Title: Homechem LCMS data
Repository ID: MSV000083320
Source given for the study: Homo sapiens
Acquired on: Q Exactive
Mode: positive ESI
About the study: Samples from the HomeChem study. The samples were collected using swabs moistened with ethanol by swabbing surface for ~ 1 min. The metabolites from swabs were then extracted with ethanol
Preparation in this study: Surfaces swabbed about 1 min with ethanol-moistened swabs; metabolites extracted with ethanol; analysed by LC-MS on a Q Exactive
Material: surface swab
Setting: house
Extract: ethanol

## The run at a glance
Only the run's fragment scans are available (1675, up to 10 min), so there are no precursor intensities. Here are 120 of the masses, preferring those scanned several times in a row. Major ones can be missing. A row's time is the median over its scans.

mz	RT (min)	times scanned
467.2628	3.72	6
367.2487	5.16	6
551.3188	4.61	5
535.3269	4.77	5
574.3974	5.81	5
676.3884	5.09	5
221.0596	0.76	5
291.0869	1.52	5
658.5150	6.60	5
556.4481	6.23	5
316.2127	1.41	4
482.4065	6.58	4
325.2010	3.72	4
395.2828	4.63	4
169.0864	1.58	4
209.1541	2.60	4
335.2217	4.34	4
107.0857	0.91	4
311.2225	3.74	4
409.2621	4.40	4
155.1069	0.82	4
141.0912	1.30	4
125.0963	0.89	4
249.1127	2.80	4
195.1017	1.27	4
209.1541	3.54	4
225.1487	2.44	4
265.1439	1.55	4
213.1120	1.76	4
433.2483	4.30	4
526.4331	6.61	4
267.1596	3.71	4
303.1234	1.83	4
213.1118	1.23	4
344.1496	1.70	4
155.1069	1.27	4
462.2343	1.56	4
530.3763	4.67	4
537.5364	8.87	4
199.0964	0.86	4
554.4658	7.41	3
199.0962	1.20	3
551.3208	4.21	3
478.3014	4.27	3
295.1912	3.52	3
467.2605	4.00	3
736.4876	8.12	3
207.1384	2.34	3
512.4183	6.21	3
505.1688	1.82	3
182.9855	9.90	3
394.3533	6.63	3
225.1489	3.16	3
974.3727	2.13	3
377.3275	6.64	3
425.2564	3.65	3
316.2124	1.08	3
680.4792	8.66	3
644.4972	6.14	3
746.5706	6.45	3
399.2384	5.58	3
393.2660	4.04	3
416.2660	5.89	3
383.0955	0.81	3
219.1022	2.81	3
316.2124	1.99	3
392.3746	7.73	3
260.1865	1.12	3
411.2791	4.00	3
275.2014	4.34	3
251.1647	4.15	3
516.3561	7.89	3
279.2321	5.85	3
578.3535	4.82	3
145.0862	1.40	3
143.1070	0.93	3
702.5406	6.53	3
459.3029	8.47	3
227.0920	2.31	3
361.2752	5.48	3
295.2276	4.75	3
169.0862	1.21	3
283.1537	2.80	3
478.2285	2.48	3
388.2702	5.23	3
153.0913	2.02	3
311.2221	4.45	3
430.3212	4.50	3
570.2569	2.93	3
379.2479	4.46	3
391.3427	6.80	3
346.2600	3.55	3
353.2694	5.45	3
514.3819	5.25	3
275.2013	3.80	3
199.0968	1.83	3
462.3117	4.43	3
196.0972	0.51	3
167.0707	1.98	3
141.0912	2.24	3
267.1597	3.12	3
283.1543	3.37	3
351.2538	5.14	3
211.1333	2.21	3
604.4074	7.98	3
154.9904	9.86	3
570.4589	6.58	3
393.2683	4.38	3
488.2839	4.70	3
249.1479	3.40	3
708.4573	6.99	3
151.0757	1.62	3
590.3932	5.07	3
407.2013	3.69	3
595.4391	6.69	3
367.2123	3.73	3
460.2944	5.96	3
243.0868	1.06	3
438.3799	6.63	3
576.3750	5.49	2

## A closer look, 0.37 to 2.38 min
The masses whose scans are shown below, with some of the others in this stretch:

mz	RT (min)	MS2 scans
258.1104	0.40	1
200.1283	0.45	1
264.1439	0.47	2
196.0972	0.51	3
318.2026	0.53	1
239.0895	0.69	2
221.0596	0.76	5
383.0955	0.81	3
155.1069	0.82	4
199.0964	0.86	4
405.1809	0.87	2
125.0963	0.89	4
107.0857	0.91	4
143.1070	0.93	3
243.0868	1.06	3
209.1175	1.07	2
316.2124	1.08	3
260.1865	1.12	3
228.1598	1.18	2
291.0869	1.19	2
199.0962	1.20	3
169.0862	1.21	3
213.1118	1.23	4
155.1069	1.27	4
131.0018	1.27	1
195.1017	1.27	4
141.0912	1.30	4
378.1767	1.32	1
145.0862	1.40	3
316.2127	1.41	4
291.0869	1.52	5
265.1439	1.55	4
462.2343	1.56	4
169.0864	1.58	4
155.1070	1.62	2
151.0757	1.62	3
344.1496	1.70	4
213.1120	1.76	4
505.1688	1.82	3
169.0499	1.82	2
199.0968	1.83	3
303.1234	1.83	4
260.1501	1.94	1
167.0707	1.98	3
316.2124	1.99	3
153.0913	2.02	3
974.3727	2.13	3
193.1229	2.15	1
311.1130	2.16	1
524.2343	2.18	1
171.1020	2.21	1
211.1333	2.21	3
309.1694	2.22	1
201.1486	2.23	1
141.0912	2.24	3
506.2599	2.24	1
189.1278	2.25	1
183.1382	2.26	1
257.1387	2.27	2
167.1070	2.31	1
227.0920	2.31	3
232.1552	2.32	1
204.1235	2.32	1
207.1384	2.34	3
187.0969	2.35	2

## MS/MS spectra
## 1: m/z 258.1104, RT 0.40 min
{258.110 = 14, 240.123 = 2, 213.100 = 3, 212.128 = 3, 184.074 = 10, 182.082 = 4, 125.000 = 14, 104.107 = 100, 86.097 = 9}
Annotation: Tentative formulas, best first: C8H21NO6P+ 0.59; C10H21KNO4+ 0.19; C13H17NNaO3+ 0.08. Assuming C8H21NO6P+: peaks explained: 184.074 C5H15NO4P+, 125.000 C2H6O4P+, 104.107 C5H14NO+, 86.097 C5H12N+. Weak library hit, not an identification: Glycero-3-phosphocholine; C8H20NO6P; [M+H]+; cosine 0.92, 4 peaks.

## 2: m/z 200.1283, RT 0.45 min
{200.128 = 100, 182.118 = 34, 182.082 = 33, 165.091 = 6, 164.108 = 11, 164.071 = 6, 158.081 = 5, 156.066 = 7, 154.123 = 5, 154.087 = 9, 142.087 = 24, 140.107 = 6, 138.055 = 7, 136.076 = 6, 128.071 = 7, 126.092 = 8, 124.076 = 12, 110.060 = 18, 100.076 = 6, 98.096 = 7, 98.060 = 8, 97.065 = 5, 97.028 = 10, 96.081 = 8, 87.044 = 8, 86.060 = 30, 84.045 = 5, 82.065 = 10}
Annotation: The ion is C10H18NO3+. Estimated probability 0.99.
Fragment ions: 82.065 C5H8N+; 84.045 C4H6NO+; 86.060 C4H8NO+; 87.044 C4H7O2+; 96.081 C6H10N+; 97.028 C5H5O2+; 97.065 C6H9O+; 98.060 C5H8NO+; 98.096 C6H12N+; 100.076 C5H10NO+; 110.060 C6H8NO+ (C4H10O2 lost); 124.076 C7H10NO+ (C3H8O2 lost); 126.092 C7H12NO+ (C3H6O2 lost); 128.071 C6H10NO2+ (C4H8O lost); 136.076 C8H10NO+; 138.055 C7H8NO2+; 140.107 C8H14NO+ (C2H4O2 lost); 142.087 C7H12NO2+ (C3H6O lost); 154.087 C8H12NO2+ (C2H6O lost); 154.123 C9H16NO+ (CH2O2 lost); 156.066 C7H10NO3+ (C3H8 lost); 158.081 C7H12NO3+ (C3H6 lost); 164.108 C10H14NO+ (2 H2O lost); 165.091 C10H13O2+ (H2O + NH3 lost); 182.118 C10H16NO2+ (H2O lost); 200.128 C10H18NO3+ (precursor)

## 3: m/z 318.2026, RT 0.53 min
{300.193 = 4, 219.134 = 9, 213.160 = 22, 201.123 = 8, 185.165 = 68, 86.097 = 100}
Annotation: Tentatively Ile-Ser-Val, CCC(C)C(N)C(=O)NC(CO)C(=O)NC(C(=O)O)C(C)C or a related isomer (C14H27N3O5, [M+H]+). Estimated probability 0.51. Class: Polypeptides.
Fragment ions: 86.097 C5H12N+; 185.165 C10H21N2O+; 201.123 C9H17N2O3+; 213.160 C11H21N2O2+; 219.134 C9H19N2O4+ (C5H9NO lost); 300.193 C14H26N3O4+ (H2O lost)

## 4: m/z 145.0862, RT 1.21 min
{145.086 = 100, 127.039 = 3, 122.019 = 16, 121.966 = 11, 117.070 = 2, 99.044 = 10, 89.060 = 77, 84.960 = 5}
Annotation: The ion is C7H13O3+. Estimated probability 0.98.
Fragment ions: 89.060 C4H9O2+ (C3H4O lost); 99.044 C5H7O2+ (C2H6O lost); 145.086 C7H13O3+ (precursor)

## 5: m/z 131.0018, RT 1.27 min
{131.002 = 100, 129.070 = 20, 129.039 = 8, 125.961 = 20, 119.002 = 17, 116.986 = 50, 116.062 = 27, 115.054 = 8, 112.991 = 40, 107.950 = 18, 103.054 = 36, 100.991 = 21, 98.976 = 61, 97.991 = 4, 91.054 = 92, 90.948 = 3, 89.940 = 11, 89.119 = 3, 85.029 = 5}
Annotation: Losses from the precursor: H2O to 112.991, CH2O to 100.991, CH4O to 98.976.

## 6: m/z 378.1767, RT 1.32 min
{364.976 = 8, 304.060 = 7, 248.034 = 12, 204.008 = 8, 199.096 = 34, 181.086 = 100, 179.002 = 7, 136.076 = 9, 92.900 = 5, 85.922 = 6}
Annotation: Ion C16H28NO9+, likely [M+NH4]+ of C16H24O9; structure open. Estimated probability 0.91.
Fragment ions: 181.086 C10H13O3+; 199.096 C10H15O4+

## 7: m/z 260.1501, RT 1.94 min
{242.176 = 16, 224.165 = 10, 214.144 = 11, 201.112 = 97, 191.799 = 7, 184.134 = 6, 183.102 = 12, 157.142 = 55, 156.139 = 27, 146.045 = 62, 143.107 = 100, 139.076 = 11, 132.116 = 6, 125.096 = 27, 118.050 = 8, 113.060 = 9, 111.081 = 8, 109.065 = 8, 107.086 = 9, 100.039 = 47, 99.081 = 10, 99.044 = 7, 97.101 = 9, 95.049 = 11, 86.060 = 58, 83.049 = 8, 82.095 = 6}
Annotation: Ion C12H22NO5+, likely [M+H]+ of C12H21NO5; structure open. Estimated probability 0.86. Class: Carboxylic acids and derivatives. A better scan would help confirm this.
Fragment ions: 83.049 C5H7O+; 86.060 C4H8NO+; 95.049 C6H7O+; 97.101 C7H13+; 99.044 C5H7O2+; 99.081 C6H11O+; 100.039 C4H6NO2+; 107.086 C8H11+; 109.065 C7H9O+; 111.081 C7H11O+; 113.060 C6H9O2+; 118.050 C4H8NO3+; 139.076 C8H11O2+; 143.107 C8H15O2+; 146.045 C5H8NO4+; 156.139 C9H18NO+; 183.102 C10H15O3+ (C2H7NO2 lost); 184.134 C10H18NO2+ (C2H4O3 lost); 201.112 C10H17O4+ (C2H5NO lost); 214.144 C11H20NO3+ (CH2O2 lost)

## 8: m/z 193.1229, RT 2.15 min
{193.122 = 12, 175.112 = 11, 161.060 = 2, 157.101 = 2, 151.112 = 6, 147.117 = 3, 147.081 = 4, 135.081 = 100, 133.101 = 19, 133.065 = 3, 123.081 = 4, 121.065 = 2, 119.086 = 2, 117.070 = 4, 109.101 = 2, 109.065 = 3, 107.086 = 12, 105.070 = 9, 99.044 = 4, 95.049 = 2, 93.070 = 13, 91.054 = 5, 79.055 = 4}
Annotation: The ion is C12H17O2+. Estimated probability 1.00.
Fragment ions: 91.054 C7H7+; 93.070 C7H9+; 105.070 C8H9+ (C4H8O2 lost); 107.086 C8H11+ (C4H6O2 lost); 123.081 C8H11O+ (C4H6O lost); 133.101 C10H13+ (C2H4O2 lost); 151.112 C10H15O+ (C2H2O lost); 175.112 C12H15O+ (H2O lost); 193.122 C12H17O2+ (precursor)

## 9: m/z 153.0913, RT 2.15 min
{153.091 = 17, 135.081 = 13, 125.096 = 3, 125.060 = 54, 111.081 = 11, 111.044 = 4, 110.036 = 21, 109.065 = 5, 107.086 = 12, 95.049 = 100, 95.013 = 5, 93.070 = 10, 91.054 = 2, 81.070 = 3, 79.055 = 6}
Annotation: The ion is C9H13O2+. Estimated probability 1.00.
Fragment ions: 79.055 C6H7+ (C3H6O2 lost); 93.070 C7H9+ (C2H4O2 lost); 95.013 C5H3O2+ (C4H10 lost); 95.049 C6H7O+ (C3H6O lost); 107.086 C8H11+ (CH2O2 lost); 109.065 C7H9O+ (C2H4O lost); 110.036 C6H6O2+•; 111.081 C7H11O+ (C2H2O lost); 125.060 C7H9O2+ (C2H4 lost); 153.091 C9H13O2+ (precursor)

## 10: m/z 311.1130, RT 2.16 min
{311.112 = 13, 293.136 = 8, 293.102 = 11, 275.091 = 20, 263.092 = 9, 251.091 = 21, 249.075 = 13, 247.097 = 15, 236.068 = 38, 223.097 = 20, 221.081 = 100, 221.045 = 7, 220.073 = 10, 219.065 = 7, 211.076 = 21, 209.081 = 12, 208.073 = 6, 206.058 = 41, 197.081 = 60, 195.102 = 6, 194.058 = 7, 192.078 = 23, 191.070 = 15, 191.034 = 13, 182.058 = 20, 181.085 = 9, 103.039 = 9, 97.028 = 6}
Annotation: The ion is C15H19O7+. Estimated probability 0.99.
Fragment ions: 97.028 C5H5O2+; 103.039 C4H7O3+; 182.058 C9H10O4+•; 191.034 C10H7O4+; 191.070 C11H11O3+; 192.078 C11H12O3+•; 195.102 C11H15O3+; 197.081 C10H13O4+; 206.058 C11H10O4+•; 209.081 C11H13O4+; 211.076 C14H11O2+; 219.065 C12H11O4+ (C3H8O3 lost); 220.073 C12H12O4+•; 221.045 C11H9O5+ (C4H10O2 lost); 221.081 C12H13O4+ (C3H6O3 lost); 223.097 C12H15O4+ (C3H4O3 lost); 236.068 C12H12O5+•; 247.097 C14H15O4+ (CH2O2 + H2O lost); 249.075 C13H13O5+ (C2H6O2 lost); 251.091 C13H15O5+ (C2H4O2 lost); 263.092 C14H15O5+ (CH4O2 lost); 275.091 C15H15O5+ (2 H2O lost); 293.102 C15H17O6+ (H2O lost); 311.112 C15H19O7+ (precursor)

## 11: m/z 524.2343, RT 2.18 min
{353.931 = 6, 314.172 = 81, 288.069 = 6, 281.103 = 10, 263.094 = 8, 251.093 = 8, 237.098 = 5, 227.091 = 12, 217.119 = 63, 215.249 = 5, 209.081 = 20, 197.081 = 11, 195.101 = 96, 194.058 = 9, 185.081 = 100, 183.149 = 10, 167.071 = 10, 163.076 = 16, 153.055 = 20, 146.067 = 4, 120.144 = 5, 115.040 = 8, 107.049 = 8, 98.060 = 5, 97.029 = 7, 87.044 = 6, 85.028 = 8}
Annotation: Ion C22H38NO13+, likely [M+NH4]+ of C22H34O13; structure open. Estimated probability 0.92. Class: Organooxygen compounds.
Fragment ions: 85.028 C4H5O2+; 87.044 C4H7O2+; 97.029 C5H5O2+; 107.049 C7H7O+; 115.040 C5H7O3+; 153.055 C8H9O3+; 163.076 C10H11O2+; 167.071 C9H11O3+; 185.081 C9H13O4+; 195.101 C11H15O3+; 197.081 C10H13O4+; 209.081 C11H13O4+; 227.091 C11H15O5+; 237.098 C9H17O7+; 281.103 C14H17O6+; 314.172 C16H26O6+•

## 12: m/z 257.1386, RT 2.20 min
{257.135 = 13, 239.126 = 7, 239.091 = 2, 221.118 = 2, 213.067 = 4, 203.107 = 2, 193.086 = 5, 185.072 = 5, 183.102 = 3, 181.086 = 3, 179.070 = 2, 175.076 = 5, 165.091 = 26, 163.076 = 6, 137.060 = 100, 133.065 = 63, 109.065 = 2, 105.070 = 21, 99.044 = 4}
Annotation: The ion is C13H21O5+. Estimated probability 1.00. Class: Phenol ethers.
Fragment ions: 105.070 C8H9+; 133.065 C9H9O+; 137.060 C8H9O2+; 163.076 C10H11O2+; 165.091 C10H13O2+ (C3H8O3 lost); 175.076 C11H11O2+; 193.086 C11H13O3+

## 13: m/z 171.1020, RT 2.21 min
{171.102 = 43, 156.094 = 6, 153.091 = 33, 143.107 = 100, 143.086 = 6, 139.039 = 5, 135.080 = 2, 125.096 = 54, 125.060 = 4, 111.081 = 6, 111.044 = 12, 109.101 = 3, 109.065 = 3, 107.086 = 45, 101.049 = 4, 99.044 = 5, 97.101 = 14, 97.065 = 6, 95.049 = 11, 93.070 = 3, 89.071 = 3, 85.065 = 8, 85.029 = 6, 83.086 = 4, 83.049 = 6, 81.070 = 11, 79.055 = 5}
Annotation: The ion is C9H15O3+. Estimated probability 1.00.
Fragment ions: 79.055 C6H7+ (C3H8O3 lost); 81.070 C6H9+ (C3H6O3 lost); 83.049 C5H7O+ (C4H8O2 lost); 85.029 C4H5O2+ (C5H10O lost); 85.065 C5H9O+ (C4H6O2 lost); 95.049 C6H7O+ (C3H8O2 lost); 97.065 C6H9O+ (C3H6O2 lost); 97.101 C7H13+ (C2H2O3 lost); 99.044 C5H7O2+ (C4H8O lost); 107.086 C8H11+ (CH2O2 + H2O lost); 111.044 C6H7O2+ (C3H8O lost); 111.081 C7H11O+ (C2H4O2 lost); 125.060 C7H9O2+ (C2H6O lost); 143.107 C8H15O2+ (CO lost); 153.091 C9H13O2+ (H2O lost); 171.102 C9H15O3+ (precursor)

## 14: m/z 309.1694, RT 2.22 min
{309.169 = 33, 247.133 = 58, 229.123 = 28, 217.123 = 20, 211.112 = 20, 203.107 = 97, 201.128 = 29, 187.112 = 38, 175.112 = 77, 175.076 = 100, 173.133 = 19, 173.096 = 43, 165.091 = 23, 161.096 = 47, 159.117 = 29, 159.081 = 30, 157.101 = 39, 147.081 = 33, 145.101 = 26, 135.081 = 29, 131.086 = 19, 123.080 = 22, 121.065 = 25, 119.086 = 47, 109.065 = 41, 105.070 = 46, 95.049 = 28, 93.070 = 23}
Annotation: The ion is C17H25O5+. Estimated probability 0.97.
Fragment ions: 93.070 C7H9+; 95.049 C6H7O+; 105.070 C8H9+; 109.065 C7H9O+; 119.086 C9H11+; 121.065 C8H9O+; 123.080 C8H11O+; 131.086 C10H11+; 145.101 C11H13+; 147.081 C10H11O+; 157.101 C12H13+; 159.081 C11H11O+; 159.117 C12H15+; 161.096 C11H13O+; 165.091 C10H13O2+; 173.096 C12H13O+; 173.133 C13H17+; 175.076 C11H11O2+; 175.112 C12H15O+; 187.112 C13H15O+; 201.128 C14H17O+; 203.107 C13H15O2+; 211.112 C15H15O+; 217.123 C14H17O2+ (C3H8O3 lost); 229.123 C15H17O2+; 247.133 C15H19O3+ (C2H6O2 lost); 309.169 C17H25O5+ (precursor)

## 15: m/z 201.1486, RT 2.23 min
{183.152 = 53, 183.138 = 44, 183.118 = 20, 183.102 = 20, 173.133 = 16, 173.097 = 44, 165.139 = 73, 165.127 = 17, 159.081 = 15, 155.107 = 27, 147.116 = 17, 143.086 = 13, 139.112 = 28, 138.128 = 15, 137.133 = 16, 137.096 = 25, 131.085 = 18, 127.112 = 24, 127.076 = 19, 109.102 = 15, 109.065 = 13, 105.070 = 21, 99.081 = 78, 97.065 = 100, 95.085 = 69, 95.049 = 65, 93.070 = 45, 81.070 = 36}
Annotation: Ion C11H21O3+, likely [M+H]+ of C11H20O3; structure open. Estimated probability 0.94.
Fragment ions: 81.070 C6H9+; 93.070 C7H9+; 95.049 C6H7O+; 95.085 C7H11+; 97.065 C6H9O+; 99.081 C6H11O+; 105.070 C8H9+; 109.065 C7H9O+; 109.102 C8H13+ (C3H8O3 lost); 127.076 C7H11O2+ (C4H10O lost); 127.112 C8H15O+ (C3H6O2 lost); 131.085 C10H11+; 137.096 C9H13O+; 137.133 C10H17+ (CH2O2 + H2O lost); 139.112 C9H15O+ (C2H6O2 lost); 147.116 C11H15+ (3 H2O lost); 155.107 C9H15O2+ (C2H6O lost); 165.127 C11H17O+ (2 H2O lost); 183.138 C11H19O2+ (H2O lost)

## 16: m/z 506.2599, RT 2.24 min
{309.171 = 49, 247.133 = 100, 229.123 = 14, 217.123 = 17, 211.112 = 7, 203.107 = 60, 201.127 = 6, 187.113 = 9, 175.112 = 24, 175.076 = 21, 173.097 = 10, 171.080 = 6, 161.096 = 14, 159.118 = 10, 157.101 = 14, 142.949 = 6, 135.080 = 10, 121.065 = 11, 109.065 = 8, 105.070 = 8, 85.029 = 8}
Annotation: Ion C23H40NO11+, likely [M+NH4]+ of C23H36O11; structure open. Estimated probability 0.92.
Fragment ions: 85.029 C4H5O2+; 105.070 C8H9+; 109.065 C7H9O+; 121.065 C8H9O+; 157.101 C12H13+; 159.118 C12H15+; 161.096 C11H13O+; 171.080 C12H11O+; 173.097 C12H13O+; 175.076 C11H11O2+; 175.112 C12H15O+; 187.113 C13H15O+; 201.127 C14H17O+; 203.107 C13H15O2+; 211.112 C15H15O+; 217.123 C14H17O2+; 229.123 C15H17O2+; 247.133 C15H19O3+; 309.171 C17H25O5+

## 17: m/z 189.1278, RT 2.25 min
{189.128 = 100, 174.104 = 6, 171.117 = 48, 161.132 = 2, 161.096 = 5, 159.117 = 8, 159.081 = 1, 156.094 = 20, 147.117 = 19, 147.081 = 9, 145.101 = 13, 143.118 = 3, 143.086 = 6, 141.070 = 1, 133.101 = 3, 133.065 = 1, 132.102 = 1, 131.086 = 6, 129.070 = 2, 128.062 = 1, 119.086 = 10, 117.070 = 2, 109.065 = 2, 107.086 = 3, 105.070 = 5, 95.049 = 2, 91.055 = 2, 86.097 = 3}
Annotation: The ion is C13H17O+. Estimated probability 1.00.
Fragment ions: 95.049 C6H7O+ (C7H10 lost); 105.070 C8H9+ (C5H8O lost); 107.086 C8H11+ (C5H6O lost); 119.086 C9H11+ (C4H6O lost); 129.070 C10H9+ (C3H8O lost); 131.086 C10H11+ (C3H6O lost); 133.101 C10H13+ (C3H4O lost); 143.086 C11H11+ (C2H6O lost); 145.101 C11H13+ (C2H4O lost); 147.081 C10H11O+ (C3H6 lost); 147.117 C11H15+ (C2H2O lost); 156.094 C12H12+•; 159.117 C12H15+ (CH2O lost); 161.096 C11H13O+ (C2H4 lost); 161.132 C12H17+ (CO lost); 171.117 C13H15+ (H2O lost); 174.104 C12H14O+•; 189.128 C13H17O+ (precursor)

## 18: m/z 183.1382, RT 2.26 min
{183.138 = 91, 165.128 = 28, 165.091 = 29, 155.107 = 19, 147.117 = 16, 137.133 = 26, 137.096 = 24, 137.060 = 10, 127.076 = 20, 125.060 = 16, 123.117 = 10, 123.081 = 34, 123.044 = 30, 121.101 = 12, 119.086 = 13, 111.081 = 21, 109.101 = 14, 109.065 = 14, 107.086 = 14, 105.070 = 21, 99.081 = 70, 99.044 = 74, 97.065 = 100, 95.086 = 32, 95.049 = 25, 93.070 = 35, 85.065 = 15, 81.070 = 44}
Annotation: Appears at about the same time as scan 15, and together they fit one molecule, C11H20O3, as [M+H]+ there and [M+H-H2O]+ here. The ion is then C11H19O2+.
Fragment ions: 81.070 C6H9+; 85.065 C5H9O+ (C6H10O lost); 93.070 C7H9+ (C4H10O2 lost); 95.049 C6H7O+ (C5H12O lost); 95.086 C7H11+ (C4H8O2 lost); 97.065 C6H9O+ (C5H10O lost); 99.044 C5H7O2+ (C6H12 lost); 99.081 C6H11O+ (C5H8O lost); 105.070 C8H9+; 107.086 C8H11+ (C3H8O2 lost); 109.065 C7H9O+ (C4H10O lost); 109.101 C8H13+ (C3H6O2 lost); 111.081 C7H11O+ (C4H8O lost); 119.086 C9H11+; 123.081 C8H11O+ (C3H8O lost); 123.117 C9H15+ (C2H4O2 lost); 125.060 C7H9O2+ (C4H10 lost); 127.076 C7H11O2+ (C4H8 lost); 137.096 C9H13O+ (C2H6O lost); 137.133 C10H17+ (CH2O2 lost); 147.117 C11H15+ (2 H2O lost); 155.107 C9H15O2+ (C2H4 lost); 165.128 C11H17O+ (H2O lost); 183.138 C11H19O2+ (precursor)

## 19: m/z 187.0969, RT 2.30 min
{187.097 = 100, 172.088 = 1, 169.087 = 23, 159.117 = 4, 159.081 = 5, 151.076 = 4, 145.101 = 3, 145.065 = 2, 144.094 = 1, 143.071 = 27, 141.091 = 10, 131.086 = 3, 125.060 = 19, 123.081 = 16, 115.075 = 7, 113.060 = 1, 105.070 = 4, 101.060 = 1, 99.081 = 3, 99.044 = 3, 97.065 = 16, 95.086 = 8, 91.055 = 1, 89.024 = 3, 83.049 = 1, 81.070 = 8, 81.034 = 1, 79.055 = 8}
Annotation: The ion is C9H15O4+. Estimated probability 1.00.
Fragment ions: 79.055 C6H7+; 81.034 C5H5O+; 81.070 C6H9+; 83.049 C5H7O+; 89.024 C3H5O3+ (C6H10O lost); 91.055 C7H7+; 95.086 C7H11+ (C2H4O4 lost); 97.065 C6H9O+ (C3H6O3 lost); 99.044 C5H7O2+ (C4H8O2 lost); 99.081 C6H11O+ (C3H4O3 lost); 101.060 C5H9O2+ (C4H6O2 lost); 105.070 C8H9+; 113.060 C6H9O2+ (C3H6O2 lost); 115.075 C6H11O2+ (C3H4O2 lost); 123.081 C8H11O+ (CH2O2 + H2O lost); 125.060 C7H9O2+ (C2H6O2 lost); 141.091 C8H13O2+ (CH2O2 lost); 143.071 C7H11O3+ (C2H4O lost); 151.076 C9H11O2+ (2 H2O lost); 169.087 C9H13O3+ (H2O lost); 187.097 C9H15O4+ (precursor)

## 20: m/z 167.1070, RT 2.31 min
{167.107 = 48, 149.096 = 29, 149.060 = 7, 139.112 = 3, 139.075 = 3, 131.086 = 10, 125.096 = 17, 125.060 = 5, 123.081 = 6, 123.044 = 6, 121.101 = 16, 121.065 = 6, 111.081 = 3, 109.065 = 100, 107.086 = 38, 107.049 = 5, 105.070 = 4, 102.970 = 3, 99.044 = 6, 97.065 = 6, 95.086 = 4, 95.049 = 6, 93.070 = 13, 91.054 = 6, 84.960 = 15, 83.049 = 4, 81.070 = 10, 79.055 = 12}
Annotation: The ion is C10H15O2+. Estimated probability 1.00.
Fragment ions: 79.055 C6H7+ (C4H8O2 lost); 81.070 C6H9+ (C4H6O2 lost); 91.054 C7H7+ (C3H8O2 lost); 93.070 C7H9+ (C3H6O2 lost); 95.049 C6H7O+ (C4H8O lost); 97.065 C6H9O+ (C4H6O lost); 99.044 C5H7O2+ (C5H8 lost); 105.070 C8H9+ (C2H6O2 lost); 107.049 C7H7O+ (C3H8O lost); 107.086 C8H11+ (C2H4O2 lost); 109.065 C7H9O+ (C3H6O lost); 121.065 C8H9O+ (C2H6O lost); 123.044 C7H7O2+ (C3H8 lost); 123.081 C8H11O+ (C2H4O lost); 125.060 C7H9O2+ (C3H6 lost); 131.086 C10H11+ (2 H2O lost); 149.096 C10H13O+ (H2O lost); 167.107 C10H15O2+ (precursor)

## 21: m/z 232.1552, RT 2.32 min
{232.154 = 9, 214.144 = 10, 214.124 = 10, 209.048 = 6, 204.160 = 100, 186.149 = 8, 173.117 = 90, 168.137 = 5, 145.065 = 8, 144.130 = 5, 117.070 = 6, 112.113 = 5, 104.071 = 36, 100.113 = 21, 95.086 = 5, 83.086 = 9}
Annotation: The ion is C11H22NO4+. Estimated probability 0.99.
Fragment ions: 83.086 C6H11+; 95.086 C7H11+; 100.113 C6H14N+; 104.071 C4H10NO2+; 112.113 C7H14N+; 117.070 C9H9+; 173.117 C9H17O3+ (C2H5NO lost); 186.149 C10H20NO2+ (CH2O2 lost); 204.160 C10H22NO3+ (CO lost); 214.144 C11H20NO3+ (H2O lost); 232.154 C11H22NO4+ (precursor)

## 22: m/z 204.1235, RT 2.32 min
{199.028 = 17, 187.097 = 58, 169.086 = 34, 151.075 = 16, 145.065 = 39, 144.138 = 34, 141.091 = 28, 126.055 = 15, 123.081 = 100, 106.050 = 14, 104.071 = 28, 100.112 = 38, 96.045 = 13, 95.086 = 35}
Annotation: The ion is C9H18NO4+. Estimated probability 1.00.
Fragment ions: 95.086 C7H11+; 123.081 C8H11O+; 141.091 C8H13O2+ (CH5NO2 lost); 151.075 C9H11O2+ (2 H2O + NH3 lost); 169.086 C9H13O3+ (H2O + NH3 lost); 187.097 C9H15O4+ (NH3 lost)

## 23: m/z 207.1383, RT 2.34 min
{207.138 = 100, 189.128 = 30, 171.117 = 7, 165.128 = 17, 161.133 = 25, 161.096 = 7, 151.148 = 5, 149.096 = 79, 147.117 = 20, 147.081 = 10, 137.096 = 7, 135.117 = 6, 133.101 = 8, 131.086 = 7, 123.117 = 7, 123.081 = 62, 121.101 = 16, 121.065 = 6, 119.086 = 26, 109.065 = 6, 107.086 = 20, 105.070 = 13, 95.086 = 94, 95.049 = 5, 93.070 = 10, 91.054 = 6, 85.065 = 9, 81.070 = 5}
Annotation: The ion is C13H19O2+. Estimated probability 1.00.
Fragment ions: 81.070 C6H9+; 85.065 C5H9O+; 91.054 C7H7+; 93.070 C7H9+; 95.049 C6H7O+; 95.086 C7H11+; 105.070 C8H9+; 107.086 C8H11+; 109.065 C7H9O+ (C6H10O lost); 119.086 C9H11+ (C4H8O2 lost); 121.065 C8H9O+ (C5H10O lost); 123.081 C8H11O+ (C5H8O lost); 123.117 C9H15+ (C4H4O2 lost); 131.086 C10H11+ (C3H8O2 lost); 133.101 C10H13+ (C3H6O2 lost); 135.117 C10H15+ (C3H4O2 lost); 137.096 C9H13O+ (C4H6O lost); 147.081 C10H11O+ (C3H8O lost); 147.117 C11H15+ (C2H4O2 lost); 149.096 C10H13O+ (C3H6O lost); 151.148 C11H19+ (C2O2 lost); 161.096 C11H13O+ (C2H6O lost); 161.133 C12H17+ (CH2O2 lost); 165.128 C11H17O+ (C2H2O lost); 171.117 C13H15+ (2 H2O lost); 189.128 C13H17O+ (H2O lost); 207.138 C13H19O2+ (precursor)

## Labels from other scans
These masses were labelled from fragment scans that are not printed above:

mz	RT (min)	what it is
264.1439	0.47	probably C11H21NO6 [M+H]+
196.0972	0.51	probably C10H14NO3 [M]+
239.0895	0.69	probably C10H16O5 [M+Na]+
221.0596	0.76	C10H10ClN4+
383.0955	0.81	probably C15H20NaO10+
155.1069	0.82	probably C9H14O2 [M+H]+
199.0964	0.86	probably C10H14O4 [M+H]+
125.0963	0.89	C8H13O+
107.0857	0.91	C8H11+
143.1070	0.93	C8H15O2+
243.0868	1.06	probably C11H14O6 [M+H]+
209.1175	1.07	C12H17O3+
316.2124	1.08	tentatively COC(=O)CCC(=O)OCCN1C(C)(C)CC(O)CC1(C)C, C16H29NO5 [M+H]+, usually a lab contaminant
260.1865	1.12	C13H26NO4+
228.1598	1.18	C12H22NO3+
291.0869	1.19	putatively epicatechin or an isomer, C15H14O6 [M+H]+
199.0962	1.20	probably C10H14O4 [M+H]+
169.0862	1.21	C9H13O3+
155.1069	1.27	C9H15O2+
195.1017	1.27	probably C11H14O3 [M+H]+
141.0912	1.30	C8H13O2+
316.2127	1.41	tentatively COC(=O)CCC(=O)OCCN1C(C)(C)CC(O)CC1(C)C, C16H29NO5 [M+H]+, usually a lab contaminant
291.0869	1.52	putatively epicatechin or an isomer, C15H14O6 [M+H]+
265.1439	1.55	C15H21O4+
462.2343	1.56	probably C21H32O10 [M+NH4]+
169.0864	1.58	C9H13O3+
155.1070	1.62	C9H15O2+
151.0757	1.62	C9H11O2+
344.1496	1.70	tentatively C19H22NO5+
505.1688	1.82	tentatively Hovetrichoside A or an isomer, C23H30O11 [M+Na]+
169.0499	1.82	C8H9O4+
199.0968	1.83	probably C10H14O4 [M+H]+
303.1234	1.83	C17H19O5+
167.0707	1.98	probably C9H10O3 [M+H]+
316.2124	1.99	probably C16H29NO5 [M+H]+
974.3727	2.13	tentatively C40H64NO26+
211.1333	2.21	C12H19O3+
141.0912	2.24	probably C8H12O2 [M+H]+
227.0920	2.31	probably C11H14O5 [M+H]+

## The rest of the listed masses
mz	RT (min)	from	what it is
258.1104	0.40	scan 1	not assigned
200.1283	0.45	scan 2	C10H18NO3+
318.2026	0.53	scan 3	tentatively Ile-Ser-Val or an isomer, C14H27N3O5 [M+H]+
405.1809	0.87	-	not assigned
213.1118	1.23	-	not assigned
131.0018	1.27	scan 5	not assigned
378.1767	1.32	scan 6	probably C16H24O9 [M+NH4]+
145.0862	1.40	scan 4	C7H13O3+
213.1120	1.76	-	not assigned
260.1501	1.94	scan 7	probably C12H21NO5 [M+H]+
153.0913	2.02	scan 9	C9H13O2+
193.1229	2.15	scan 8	C12H17O2+
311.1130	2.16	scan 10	C15H19O7+
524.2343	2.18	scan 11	probably C22H34O13 [M+NH4]+
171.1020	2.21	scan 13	C9H15O3+
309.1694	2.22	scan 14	C17H25O5+
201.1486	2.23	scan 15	probably C11H20O3 [M+H]+
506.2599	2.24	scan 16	probably C23H36O11 [M+NH4]+
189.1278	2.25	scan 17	C13H17O+
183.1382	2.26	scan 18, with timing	probably [M+H-H2O]+ of the molecule that gives 201.1486 (C11H20O3)
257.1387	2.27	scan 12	C13H21O5+
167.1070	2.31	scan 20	C10H15O2+
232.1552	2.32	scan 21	C11H22NO4+
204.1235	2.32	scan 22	C9H18NO4+
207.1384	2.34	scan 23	C13H19O2+
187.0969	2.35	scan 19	C9H15O4+

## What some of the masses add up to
- At 2.23 min, 2 masses probably come from one molecule, C11H20O3: 201.1486 [M+H]+ and 183.1382 [M+H-H2O]+.